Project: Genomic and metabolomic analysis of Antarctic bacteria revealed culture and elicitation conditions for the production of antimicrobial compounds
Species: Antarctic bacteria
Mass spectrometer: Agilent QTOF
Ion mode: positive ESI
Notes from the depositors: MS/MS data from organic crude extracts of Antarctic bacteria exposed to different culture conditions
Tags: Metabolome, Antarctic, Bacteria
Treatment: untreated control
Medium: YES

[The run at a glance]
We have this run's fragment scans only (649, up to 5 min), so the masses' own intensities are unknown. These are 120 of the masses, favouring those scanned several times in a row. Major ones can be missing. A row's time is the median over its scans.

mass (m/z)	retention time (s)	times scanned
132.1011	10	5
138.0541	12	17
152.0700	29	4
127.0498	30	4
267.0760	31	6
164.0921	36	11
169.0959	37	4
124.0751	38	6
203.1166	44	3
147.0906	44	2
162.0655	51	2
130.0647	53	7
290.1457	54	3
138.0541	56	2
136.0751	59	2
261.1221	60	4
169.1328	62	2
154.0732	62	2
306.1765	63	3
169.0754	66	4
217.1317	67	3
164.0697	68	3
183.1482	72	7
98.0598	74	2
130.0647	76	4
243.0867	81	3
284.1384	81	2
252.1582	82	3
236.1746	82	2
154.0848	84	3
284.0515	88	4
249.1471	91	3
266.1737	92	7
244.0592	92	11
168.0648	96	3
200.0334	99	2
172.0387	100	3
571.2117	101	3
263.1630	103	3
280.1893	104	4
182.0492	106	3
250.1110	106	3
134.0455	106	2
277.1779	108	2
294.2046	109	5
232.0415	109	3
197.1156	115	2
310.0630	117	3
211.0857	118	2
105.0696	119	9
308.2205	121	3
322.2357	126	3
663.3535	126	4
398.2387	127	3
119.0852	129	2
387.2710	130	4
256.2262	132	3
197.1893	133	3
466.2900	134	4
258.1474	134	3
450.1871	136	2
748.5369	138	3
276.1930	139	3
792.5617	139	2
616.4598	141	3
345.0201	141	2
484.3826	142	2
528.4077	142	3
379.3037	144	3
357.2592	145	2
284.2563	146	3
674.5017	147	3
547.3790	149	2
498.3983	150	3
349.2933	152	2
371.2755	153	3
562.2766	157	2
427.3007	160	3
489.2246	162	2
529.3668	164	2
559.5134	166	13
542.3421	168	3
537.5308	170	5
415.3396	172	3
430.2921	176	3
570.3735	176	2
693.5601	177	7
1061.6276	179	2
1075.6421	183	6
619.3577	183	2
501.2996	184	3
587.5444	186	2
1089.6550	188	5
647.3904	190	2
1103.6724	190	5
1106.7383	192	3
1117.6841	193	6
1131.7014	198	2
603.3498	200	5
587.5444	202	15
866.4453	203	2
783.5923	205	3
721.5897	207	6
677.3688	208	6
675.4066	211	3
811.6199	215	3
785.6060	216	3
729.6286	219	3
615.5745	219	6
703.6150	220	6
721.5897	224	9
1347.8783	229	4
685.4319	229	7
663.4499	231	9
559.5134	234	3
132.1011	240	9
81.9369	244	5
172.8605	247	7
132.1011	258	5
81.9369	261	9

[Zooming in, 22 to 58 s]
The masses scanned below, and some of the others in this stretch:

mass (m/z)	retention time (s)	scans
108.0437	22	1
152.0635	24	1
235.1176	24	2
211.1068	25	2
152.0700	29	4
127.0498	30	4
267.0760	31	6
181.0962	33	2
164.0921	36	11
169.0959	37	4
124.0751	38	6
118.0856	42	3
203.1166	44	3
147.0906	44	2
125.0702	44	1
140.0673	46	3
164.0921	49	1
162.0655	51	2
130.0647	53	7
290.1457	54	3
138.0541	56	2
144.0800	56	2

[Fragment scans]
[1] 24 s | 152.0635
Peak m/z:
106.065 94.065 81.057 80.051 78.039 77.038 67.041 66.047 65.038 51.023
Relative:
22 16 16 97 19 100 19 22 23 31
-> Formula: undetermined. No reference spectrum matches.

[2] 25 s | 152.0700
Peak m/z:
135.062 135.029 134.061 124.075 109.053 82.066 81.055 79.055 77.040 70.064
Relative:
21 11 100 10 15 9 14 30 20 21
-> The ion is C8H10NO2+. Possibly formed in the source. Estimated probability 0.99.
Fragment ions: 70.064: C4H8N+ loss of C4H2O2 | 77.040: C6H5+ loss of C2H5NO2 | 79.055: C6H7+ loss of C2H3NO2 | 82.066: C5H8N+ loss of C3H2O2 | 124.075: C7H10NO+ loss of CO | 134.061: C8H8NO+ loss of H2O

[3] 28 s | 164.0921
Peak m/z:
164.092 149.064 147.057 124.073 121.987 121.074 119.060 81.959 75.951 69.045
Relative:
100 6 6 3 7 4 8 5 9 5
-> Ion formula probably C7H10N5+. A better scan would help confirm this.

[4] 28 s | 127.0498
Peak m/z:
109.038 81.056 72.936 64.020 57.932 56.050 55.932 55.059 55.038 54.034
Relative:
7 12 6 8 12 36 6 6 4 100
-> C5H7N2O2+; most likely C5H6N2O2 as [M+H]+. No structure assigned. Estimated probability 0.95.
Fragment ions: 54.034: C3H4N+ loss of C2H3NO2 | 56.050: C3H6N+ loss of C2HNO2 | 109.038: C5H5N2O+ loss of H2O
Structure candidates for C5H6N2O2 [M+H]+, most likely first: Thymine, Cc1cnc(O)nc1O: 0.39 | 2H-imidazol-4-ylacetic acid, O=C(O)CC1=NCN=C1: 0.04 | not listed: 0.57

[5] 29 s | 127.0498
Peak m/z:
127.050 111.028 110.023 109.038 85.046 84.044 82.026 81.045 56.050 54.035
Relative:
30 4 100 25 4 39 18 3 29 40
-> Putatively Thymine (C5H6N2O2, [M+H]+): Cc1c[nH]c(=O)[nH]c1=O.
Fragment ions: 54.035: C3H4N+ loss of C2H3NO2 | 56.050: C3H6N+ loss of C2HNO2 | 81.045: C4H5N2+ loss of CH2O2 | 84.044: C4H6NO+ loss of HNCO | 109.038: C5H5N2O+ loss of H2O | 110.023: C5H4NO2+ loss of NH3 | 127.050: C5H7N2O2+ (precursor)

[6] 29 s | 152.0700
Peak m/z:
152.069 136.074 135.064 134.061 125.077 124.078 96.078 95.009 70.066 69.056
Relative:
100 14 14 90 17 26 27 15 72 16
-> C8H10NO2+; most likely C8H9NO2 as [M+H]+. No structure assigned. Estimated probability 0.88.
Fragment ions: 70.066: C4H8N+ loss of C4H2O2 | 134.061: C8H8NO+ loss of H2O | 152.069: C8H10NO2+ (precursor)

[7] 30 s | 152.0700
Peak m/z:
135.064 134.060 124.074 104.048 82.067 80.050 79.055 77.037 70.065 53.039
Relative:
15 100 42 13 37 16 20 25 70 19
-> The ion is C8H10NO2+. Estimated probability 1.00.
Fragment ions: 53.039: C4H5+ loss of C4H5NO2 | 70.065: C4H8N+ loss of C4H2O2 | 77.037: C6H5+ loss of C2H5NO2 | 79.055: C6H7+ loss of C2H3NO2 | 80.050: C5H6N+ loss of C3H4O2 | 104.048: C7H6N+ loss of CH4O2 | 124.074: C7H10NO+ loss of CO | 134.060: C8H8NO+ loss of H2O
Structure candidates for C8H11NO3 [M+H-H2O]+, most likely first: pyridoxine, Cc1ncc(CO)c(CO)c1O: 0.26 | not listed: 0.74

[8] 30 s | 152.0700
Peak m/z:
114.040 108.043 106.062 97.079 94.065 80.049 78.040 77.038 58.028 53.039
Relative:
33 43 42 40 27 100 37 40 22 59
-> C8H10NO2+; most likely C8H9NO2 as [M+H]+. No structure assigned. Estimated probability 0.77.
Fragment ions: 53.039: C4H5+ loss of C4H5NO2 | 58.028: C2H4NO+ loss of C6H6O | 77.038: C6H5+ loss of C2H5NO2 | 80.049: C5H6N+ loss of C3H4O2 | 94.065: C6H8N+ loss of C2H2O2 | 108.043: C6H6NO+ loss of C2H4O

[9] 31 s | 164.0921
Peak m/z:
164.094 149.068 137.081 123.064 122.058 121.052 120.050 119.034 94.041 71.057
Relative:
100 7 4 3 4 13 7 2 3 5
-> Tentatively 6-dimethylaminopurine, CN(C)c1ncnc2nc[nH]c12 (C7H9N5, [M+H]+). Estimated probability 0.58.
Fragment ions: 94.041: C4H4N3+ loss of C3H6N2 | 119.034: C5H3N4+ loss of C2H7N | 121.052: C5H5N4+ loss of C2H5N | 137.081: C6H9N4+ loss of HCN | 164.094: C7H10N5+ (precursor)
Structure candidates for C7H9N5 [M+H]+, most likely first: 6-dimethylaminopurine, CN(C)c1ncnc2nc[nH]c12: 0.58 | 6,9-dimethylpurin-8-amine, Cc1ncnc2c1nc(N)n2C: 0.04 | not listed: 0.38

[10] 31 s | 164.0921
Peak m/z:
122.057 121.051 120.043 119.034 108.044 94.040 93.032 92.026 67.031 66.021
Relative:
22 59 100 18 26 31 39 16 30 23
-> Neutral formula C7H9N5 ([M+H]+); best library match 6-dimethylaminopurine, SMILES CN(C)c1ncnc2[nH]cnc12.
Fragment ions: 94.040: C4H4N3+ loss of C3H6N2 | 119.034: C5H3N4+ loss of C2H7N | 121.051: C5H5N4+ loss of C2H5N

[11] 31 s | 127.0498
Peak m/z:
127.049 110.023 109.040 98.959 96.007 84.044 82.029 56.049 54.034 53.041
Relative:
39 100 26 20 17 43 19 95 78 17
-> Level 3: C5H6N2O2 | [M+H]+ | Thymine or isomer | Cc1c[nH]c(=O)[nH]c1=O.
Fragment ions: 54.034: C3H4N+ loss of C2H3NO2 | 56.049: C3H6N+ loss of C2HNO2 | 82.029: C4H4NO+ loss of CH3NO | 84.044: C4H6NO+ loss of HNCO | 109.040: C5H5N2O+ loss of H2O | 110.023: C5H4NO2+ loss of NH3 | 127.049: C5H7N2O2+ (precursor)

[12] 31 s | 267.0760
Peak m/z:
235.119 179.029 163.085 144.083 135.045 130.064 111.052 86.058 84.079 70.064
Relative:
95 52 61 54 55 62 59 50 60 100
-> Ion formula probably C10H16N2NaO3S+. A better scan would help confirm this. Estimated probability 0.69.
Fragment ions: 70.064: C4H8N+ loss of C6H8NNaO3S | 84.079: C5H10N+ loss of C5H6NNaO3S | 111.052: C3H8N2NaO+ loss of C7H8O2S | 130.064: C9H8N+ | 135.045: C8H7O2+ | 144.083: C7H14NS+ loss of C3H2NNaO3
Structure candidates for C10H16N2O3S [M+Na]+, most likely first: Cyclo(L-Pro-OMet), C[S+]([O-])CCC1NC(=O)C2CCCN2C1=O: 0.26 | not listed: 0.74

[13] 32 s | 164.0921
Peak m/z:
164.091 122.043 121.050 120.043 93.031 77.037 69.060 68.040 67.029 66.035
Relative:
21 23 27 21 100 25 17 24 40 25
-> Tentatively 6-dimethylaminopurine, CN(C)c1ncnc2nc[nH]c12 (C7H9N5, [M+H]+). Estimated probability 0.58.
Fragment ions: 67.029: C3H3N2+ loss of C4H7N3 | 121.050: C5H5N4+ loss of C2H5N | 164.091: C7H10N5+ (precursor)
Structure candidates, most likely first: 6-dimethylaminopurine, CN(C)c1ncnc2nc[nH]c12 as [M+H]+: 0.58 | 1,3-dimethyl-7H-purin-3-ium-6-imine, Cn1c[n+](C)c2nc[nH]c2c1=N as [M]+: 0.04 | not listed: 0.38

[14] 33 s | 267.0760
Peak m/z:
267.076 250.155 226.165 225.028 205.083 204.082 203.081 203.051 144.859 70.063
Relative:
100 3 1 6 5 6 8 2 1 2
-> Ion formula probably C10H16N2NaO3S+. A better scan would help confirm this.

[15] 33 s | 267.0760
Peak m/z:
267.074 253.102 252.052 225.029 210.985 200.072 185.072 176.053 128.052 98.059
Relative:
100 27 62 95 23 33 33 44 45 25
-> Ion formula probably C10H16N2NaO3S+. A better scan would help confirm this. Estimated probability 0.69.
Fragment ions: 128.052: C6H10NS+ loss of C4H6NNaO3 | 176.053: C10H10NS+ | 225.029: C7H10N2NaO3S+ loss of C3H6 | 267.074: C10H16N2NaO3S+ (precursor)
Structure candidates for C10H16N2O3S [M+Na]+, most likely first: Cyclo(L-Pro-OMet), C[S+]([O-])CCC1NC(=O)C2CCCN2C1=O: 0.26 | not listed: 0.74

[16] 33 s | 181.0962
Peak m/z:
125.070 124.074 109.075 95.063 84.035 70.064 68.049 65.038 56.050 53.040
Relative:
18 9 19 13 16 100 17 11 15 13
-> The ion is C9H13N2O2+. Estimated probability 0.97.
Fragment ions: 56.050: C3H6N+ loss of C6H7NO2 | 65.038: C5H5+ loss of C4H8N2O2 | 68.049: C4H6N+ loss of C5H7NO2 | 70.064: C4H8N+ loss of C5H5NO2 | 109.075: C6H9N2+ loss of C3H4O2 | 124.074: C7H10NO+ loss of C2H3NO | 125.070: C6H9N2O+ loss of C3H4O

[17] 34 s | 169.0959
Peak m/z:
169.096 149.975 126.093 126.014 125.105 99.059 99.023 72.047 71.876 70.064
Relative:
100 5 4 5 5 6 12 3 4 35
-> C8H13N2O2+; most likely C8H12N2O2 as [M+H]+. No structure assigned.

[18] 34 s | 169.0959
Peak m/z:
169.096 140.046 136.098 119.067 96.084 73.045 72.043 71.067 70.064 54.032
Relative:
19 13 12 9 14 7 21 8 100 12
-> C8H13N2O2+; most likely C8H12N2O2 as [M+H]+. No structure assigned. Estimated probability 0.84. Class: Carboxylic acids and derivatives.
Fragment ions: 70.064: C4H8N+ loss of C4H5NO2 | 72.043: C3H6NO+ loss of C5H7NO | 169.096: C8H13N2O2+ (precursor)
Structure candidates for C8H12N2O2 [M+H]+, most likely first: Cyclo(-Ala-Pro), CC1N=C(O)C2CCCN2C1=O: 0.38 | CC1C(=O)NC(=O)C2CCCN12: 0.03 | not listed: 0.59

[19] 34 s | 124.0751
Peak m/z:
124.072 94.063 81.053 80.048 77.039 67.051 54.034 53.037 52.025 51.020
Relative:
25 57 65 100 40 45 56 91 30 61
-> The ion is C7H10NO+. A better scan would help confirm this.

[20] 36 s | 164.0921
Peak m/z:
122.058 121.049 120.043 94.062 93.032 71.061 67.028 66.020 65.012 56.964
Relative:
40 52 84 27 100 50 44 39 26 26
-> C7H9N5, [M+H]+: 6-dimethylaminopurine or an isomer (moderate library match). CN(C)c1ncnc2[nH]cnc12.
Fragment ions: 65.012: C3HN2+ loss of C4H9N3 | 67.028: C3H3N2+ loss of C4H7N3 | 71.061: C3H7N2+ loss of C4H3N3 | 121.049: C5H5N4+ loss of C2H5N

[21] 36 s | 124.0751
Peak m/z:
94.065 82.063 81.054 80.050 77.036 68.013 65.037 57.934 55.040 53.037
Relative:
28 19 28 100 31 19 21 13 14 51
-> C7H10NO+; most likely C7H9NO as [M+H]+. No structure assigned. A better scan would help confirm this. Estimated probability 0.92.
Fragment ions: 53.037: C4H5+ loss of C3H5NO | 68.013: C3H2NO+ loss of C4H8 | 80.050: C5H6N+ loss of C2H4O | 82.063: C5H8N+ loss of C2H2O | 94.065: C6H8N+ loss of CH2O
Structure candidates for C7H9NO [M+H]+, most likely first: 3,5-dimethyl-3H-pyridin-4-one, CC1=CN=CC(C)C1=O: 0.16 | 2,3-dimethyl-3H-pyridin-4-one, CC1=NC=CC(=O)C1C: 0.12 | 2,4-dimethyl-2H-pyridin-3-one, CC1=CC=NC(C)C1=O: 0.11 | not listed: 0.61

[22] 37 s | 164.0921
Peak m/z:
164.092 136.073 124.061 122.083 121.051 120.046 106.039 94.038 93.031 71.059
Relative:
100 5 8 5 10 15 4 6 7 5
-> The ion is C7H10N5+.

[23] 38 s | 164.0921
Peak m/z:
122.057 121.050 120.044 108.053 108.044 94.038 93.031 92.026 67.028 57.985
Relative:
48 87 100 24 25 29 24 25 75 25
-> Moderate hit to 6-dimethylaminopurine, CN(C)c1ncnc2[nH]cnc12; C7H9N5 as [M+H]+. The formula is firmer than the structure.
Fragment ions: 67.028: C3H3N2+ loss of C4H7N3 | 92.026: C4H2N3+ loss of C3H8N2 | 121.050: C5H5N4+ loss of C2H5N

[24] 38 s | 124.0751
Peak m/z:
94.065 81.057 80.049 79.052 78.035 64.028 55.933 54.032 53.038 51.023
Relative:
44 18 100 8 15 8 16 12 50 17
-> C7H10NO+; most likely C7H9NO as [M+H]+. No structure assigned. Estimated probability 0.70.
Fragment ions: 51.023: C4H3+ loss of C3H7NO | 53.038: C4H5+ loss of C3H5NO | 79.052: C6H7+ loss of CH3NO | 80.049: C5H6N+ loss of C2H4O | 94.065: C6H8N+ loss of CH2O

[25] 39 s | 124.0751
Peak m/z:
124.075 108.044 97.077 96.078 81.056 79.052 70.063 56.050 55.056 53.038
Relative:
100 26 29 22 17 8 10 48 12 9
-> C7H10NO+; most likely C7H9NO as [M+H]+. No structure assigned. Estimated probability 0.80.
Fragment ions: 53.038: C4H5+ loss of C3H5NO | 56.050: C3H6N+ loss of C4H4O | 70.063: C4H8N+ loss of C3H2O | 108.044: C6H6NO+ loss of CH4 | 124.075: C7H10NO+ (precursor)

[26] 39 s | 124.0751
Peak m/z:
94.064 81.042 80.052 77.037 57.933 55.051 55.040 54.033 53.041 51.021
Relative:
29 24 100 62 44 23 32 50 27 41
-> The ion is C7H10NO+. A better scan would help confirm this. Some main peaks are unassigned, so the spectrum may be mixed.

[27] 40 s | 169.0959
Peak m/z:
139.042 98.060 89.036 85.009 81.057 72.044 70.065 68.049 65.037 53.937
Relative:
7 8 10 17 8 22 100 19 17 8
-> C8H13N2O2+; most likely C8H12N2O2 as [M+H]+. No structure assigned. Estimated probability 0.91.
Fragment ions: 65.037: C5H5+ loss of C3H8N2O2 | 68.049: C4H6N+ loss of C4H7NO2 | 70.065: C4H8N+ loss of C4H5NO2 | 72.044: C3H6NO+ loss of C5H7NO | 98.060: C5H8NO+ loss of C3H5NO

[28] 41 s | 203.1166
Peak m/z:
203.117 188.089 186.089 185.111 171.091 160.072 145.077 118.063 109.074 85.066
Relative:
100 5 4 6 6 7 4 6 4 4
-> Ion formula probably C12H15N2O+.

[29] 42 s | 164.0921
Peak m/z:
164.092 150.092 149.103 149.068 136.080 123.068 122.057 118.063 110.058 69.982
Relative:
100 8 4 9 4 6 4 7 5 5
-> The ion is C7H10N5+. A better scan would help confirm this.

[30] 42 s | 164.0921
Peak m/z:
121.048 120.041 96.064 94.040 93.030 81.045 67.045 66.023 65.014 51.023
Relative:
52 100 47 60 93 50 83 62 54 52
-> Tentatively 6-dimethylaminopurine, CN(C)c1ncnc2nc[nH]c12 (C7H9N5, [M+H]+). Estimated probability 0.58.
Fragment ions: 51.023: C4H3+ loss of C3H7N5 | 65.014: C3HN2+ loss of C4H9N3 | 81.045: C4H5N2+ loss of C3H5N3 | 94.040: C4H4N3+ loss of C3H6N2
Structure candidates for C7H9N5 [M+H]+, most likely first: 6-dimethylaminopurine, CN(C)c1ncnc2nc[nH]c12: 0.58 | not listed: 0.42

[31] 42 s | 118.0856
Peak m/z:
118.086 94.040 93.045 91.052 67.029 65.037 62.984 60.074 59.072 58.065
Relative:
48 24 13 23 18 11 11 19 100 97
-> The ion is C5H12NO2+. Estimated probability 0.96. Class: Carboxylic acids and derivatives.
Fragment ions: 58.065: C3H8N+ loss of C2H4O2 | 65.037: C5H5+ loss of 2 H2O + NH3 | 118.086: C5H12NO2+ (precursor)

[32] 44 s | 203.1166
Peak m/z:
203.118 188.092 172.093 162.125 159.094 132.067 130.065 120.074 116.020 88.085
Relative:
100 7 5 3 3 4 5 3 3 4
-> Ion formula probably C12H15N2O+. A better scan would help confirm this.

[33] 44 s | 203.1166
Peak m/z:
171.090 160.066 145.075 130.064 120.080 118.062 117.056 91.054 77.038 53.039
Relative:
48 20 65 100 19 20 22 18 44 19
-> C12H15N2O+; most likely C12H14N2O as [M+H]+. No structure assigned. Estimated probability 0.80.
Fragment ions: 53.039: C4H5+ loss of C8H10N2O | 77.038: C6H5+ loss of C6H10N2O | 91.054: C7H7+ loss of C5H8N2O | 120.080: C8H10N+ loss of C4H5NO | 130.064: C9H8N+ loss of C3H7NO | 145.075: C9H9N2+ loss of C3H6O | 171.090: C11H11N2+ loss of CH4O

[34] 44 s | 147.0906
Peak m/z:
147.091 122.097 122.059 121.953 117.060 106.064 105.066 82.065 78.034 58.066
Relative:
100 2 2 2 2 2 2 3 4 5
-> The ion is C9H11N2+. Estimated probability 0.94.
Fragment ions: 58.066: C3H8N+ loss of C6H3N | 78.034: C5H4N+ loss of C4H7N | 82.065: C5H8N+ loss of C4H3N | 106.064: C7H8N+ loss of C2H3N | 147.091: C9H11N2+ (precursor)

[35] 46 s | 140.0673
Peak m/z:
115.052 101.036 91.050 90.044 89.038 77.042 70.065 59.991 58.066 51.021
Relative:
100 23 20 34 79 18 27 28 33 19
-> Ion formula probably C5H11NNaO2+. A better scan would help confirm this. Some main peaks are unassigned, so the spectrum may be mixed.

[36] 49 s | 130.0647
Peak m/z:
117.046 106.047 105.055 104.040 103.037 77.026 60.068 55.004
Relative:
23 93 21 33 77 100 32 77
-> C9H8N+; most likely C9H7N as [M+H]+. No structure assigned.

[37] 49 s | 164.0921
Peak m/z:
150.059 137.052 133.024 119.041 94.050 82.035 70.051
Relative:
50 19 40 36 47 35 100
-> Ion formula probably C7H10N5+. A better scan would help confirm this.

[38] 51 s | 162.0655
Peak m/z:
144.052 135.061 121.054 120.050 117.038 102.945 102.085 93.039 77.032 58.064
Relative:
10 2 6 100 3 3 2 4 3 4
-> Ion formula probably C8H8N3O+. This spectrum alone may not be enough to confirm it. Some main peaks are unassigned, so the spectrum may be mixed.

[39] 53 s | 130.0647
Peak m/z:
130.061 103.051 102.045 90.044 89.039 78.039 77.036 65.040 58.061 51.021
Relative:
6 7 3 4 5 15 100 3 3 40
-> The ion is C9H8N+. A better scan would help confirm this. Some main peaks are unassigned, so the spectrum may be mixed.

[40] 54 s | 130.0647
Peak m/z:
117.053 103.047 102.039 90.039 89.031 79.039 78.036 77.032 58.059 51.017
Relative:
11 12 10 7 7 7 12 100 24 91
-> The ion is C9H8N+. A better scan would help confirm this. Some main peaks are unassigned, so the spectrum may be mixed.

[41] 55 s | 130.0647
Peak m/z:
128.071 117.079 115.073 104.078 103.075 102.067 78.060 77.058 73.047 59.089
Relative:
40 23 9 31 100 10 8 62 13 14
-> The ion is C9H8N+. A better scan would help confirm this.

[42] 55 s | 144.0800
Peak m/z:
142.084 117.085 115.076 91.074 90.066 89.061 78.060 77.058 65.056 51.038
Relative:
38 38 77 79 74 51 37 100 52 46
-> Ion formula probably C10H10N+. A better scan would help confirm this. Some main peaks are unassigned, so the spectrum may be mixed.

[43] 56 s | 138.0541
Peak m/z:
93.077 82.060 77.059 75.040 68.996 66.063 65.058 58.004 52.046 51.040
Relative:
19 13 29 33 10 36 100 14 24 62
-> Ion formula probably C7H8NO2+. Some main peaks are unassigned, so the spectrum may be mixed.

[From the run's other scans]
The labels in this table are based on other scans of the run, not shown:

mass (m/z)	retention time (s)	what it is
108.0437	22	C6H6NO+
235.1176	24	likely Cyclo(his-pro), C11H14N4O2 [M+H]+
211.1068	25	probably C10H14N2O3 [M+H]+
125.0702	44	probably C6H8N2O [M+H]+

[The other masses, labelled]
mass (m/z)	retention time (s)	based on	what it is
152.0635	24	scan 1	unlabelled
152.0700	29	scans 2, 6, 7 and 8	probably C8H9NO2 [M+H]+
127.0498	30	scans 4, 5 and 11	putatively Thymine, C5H6N2O2 [M+H]+
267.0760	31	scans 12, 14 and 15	tentatively C10H16N2NaO3S+
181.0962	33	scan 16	C9H13N2O2+
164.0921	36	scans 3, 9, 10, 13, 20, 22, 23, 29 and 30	putatively 6-dimethylaminopurine, C7H9N5 [M+H]+
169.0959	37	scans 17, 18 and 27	probably C8H12N2O2 [M+H]+
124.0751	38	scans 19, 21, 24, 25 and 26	probably C7H9NO [M+H]+
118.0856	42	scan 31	C5H12NO2+
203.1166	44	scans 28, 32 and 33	probably C12H14N2O [M+H]+
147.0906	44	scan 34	C9H11N2+
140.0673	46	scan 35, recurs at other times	tentatively C5H11NNaO2+ (the spectrum may be mixed) (perhaps background, or a peak's tail)
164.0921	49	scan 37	tentatively C7H10N5+
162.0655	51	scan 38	tentatively C8H8N3O+ (the spectrum may be mixed)
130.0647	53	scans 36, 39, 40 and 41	probably C9H7N [M+H]+
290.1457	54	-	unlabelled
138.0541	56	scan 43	tentatively C7H8NO2+ (the spectrum may be mixed)
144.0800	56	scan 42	tentatively C10H10N+ (the spectrum may be mixed)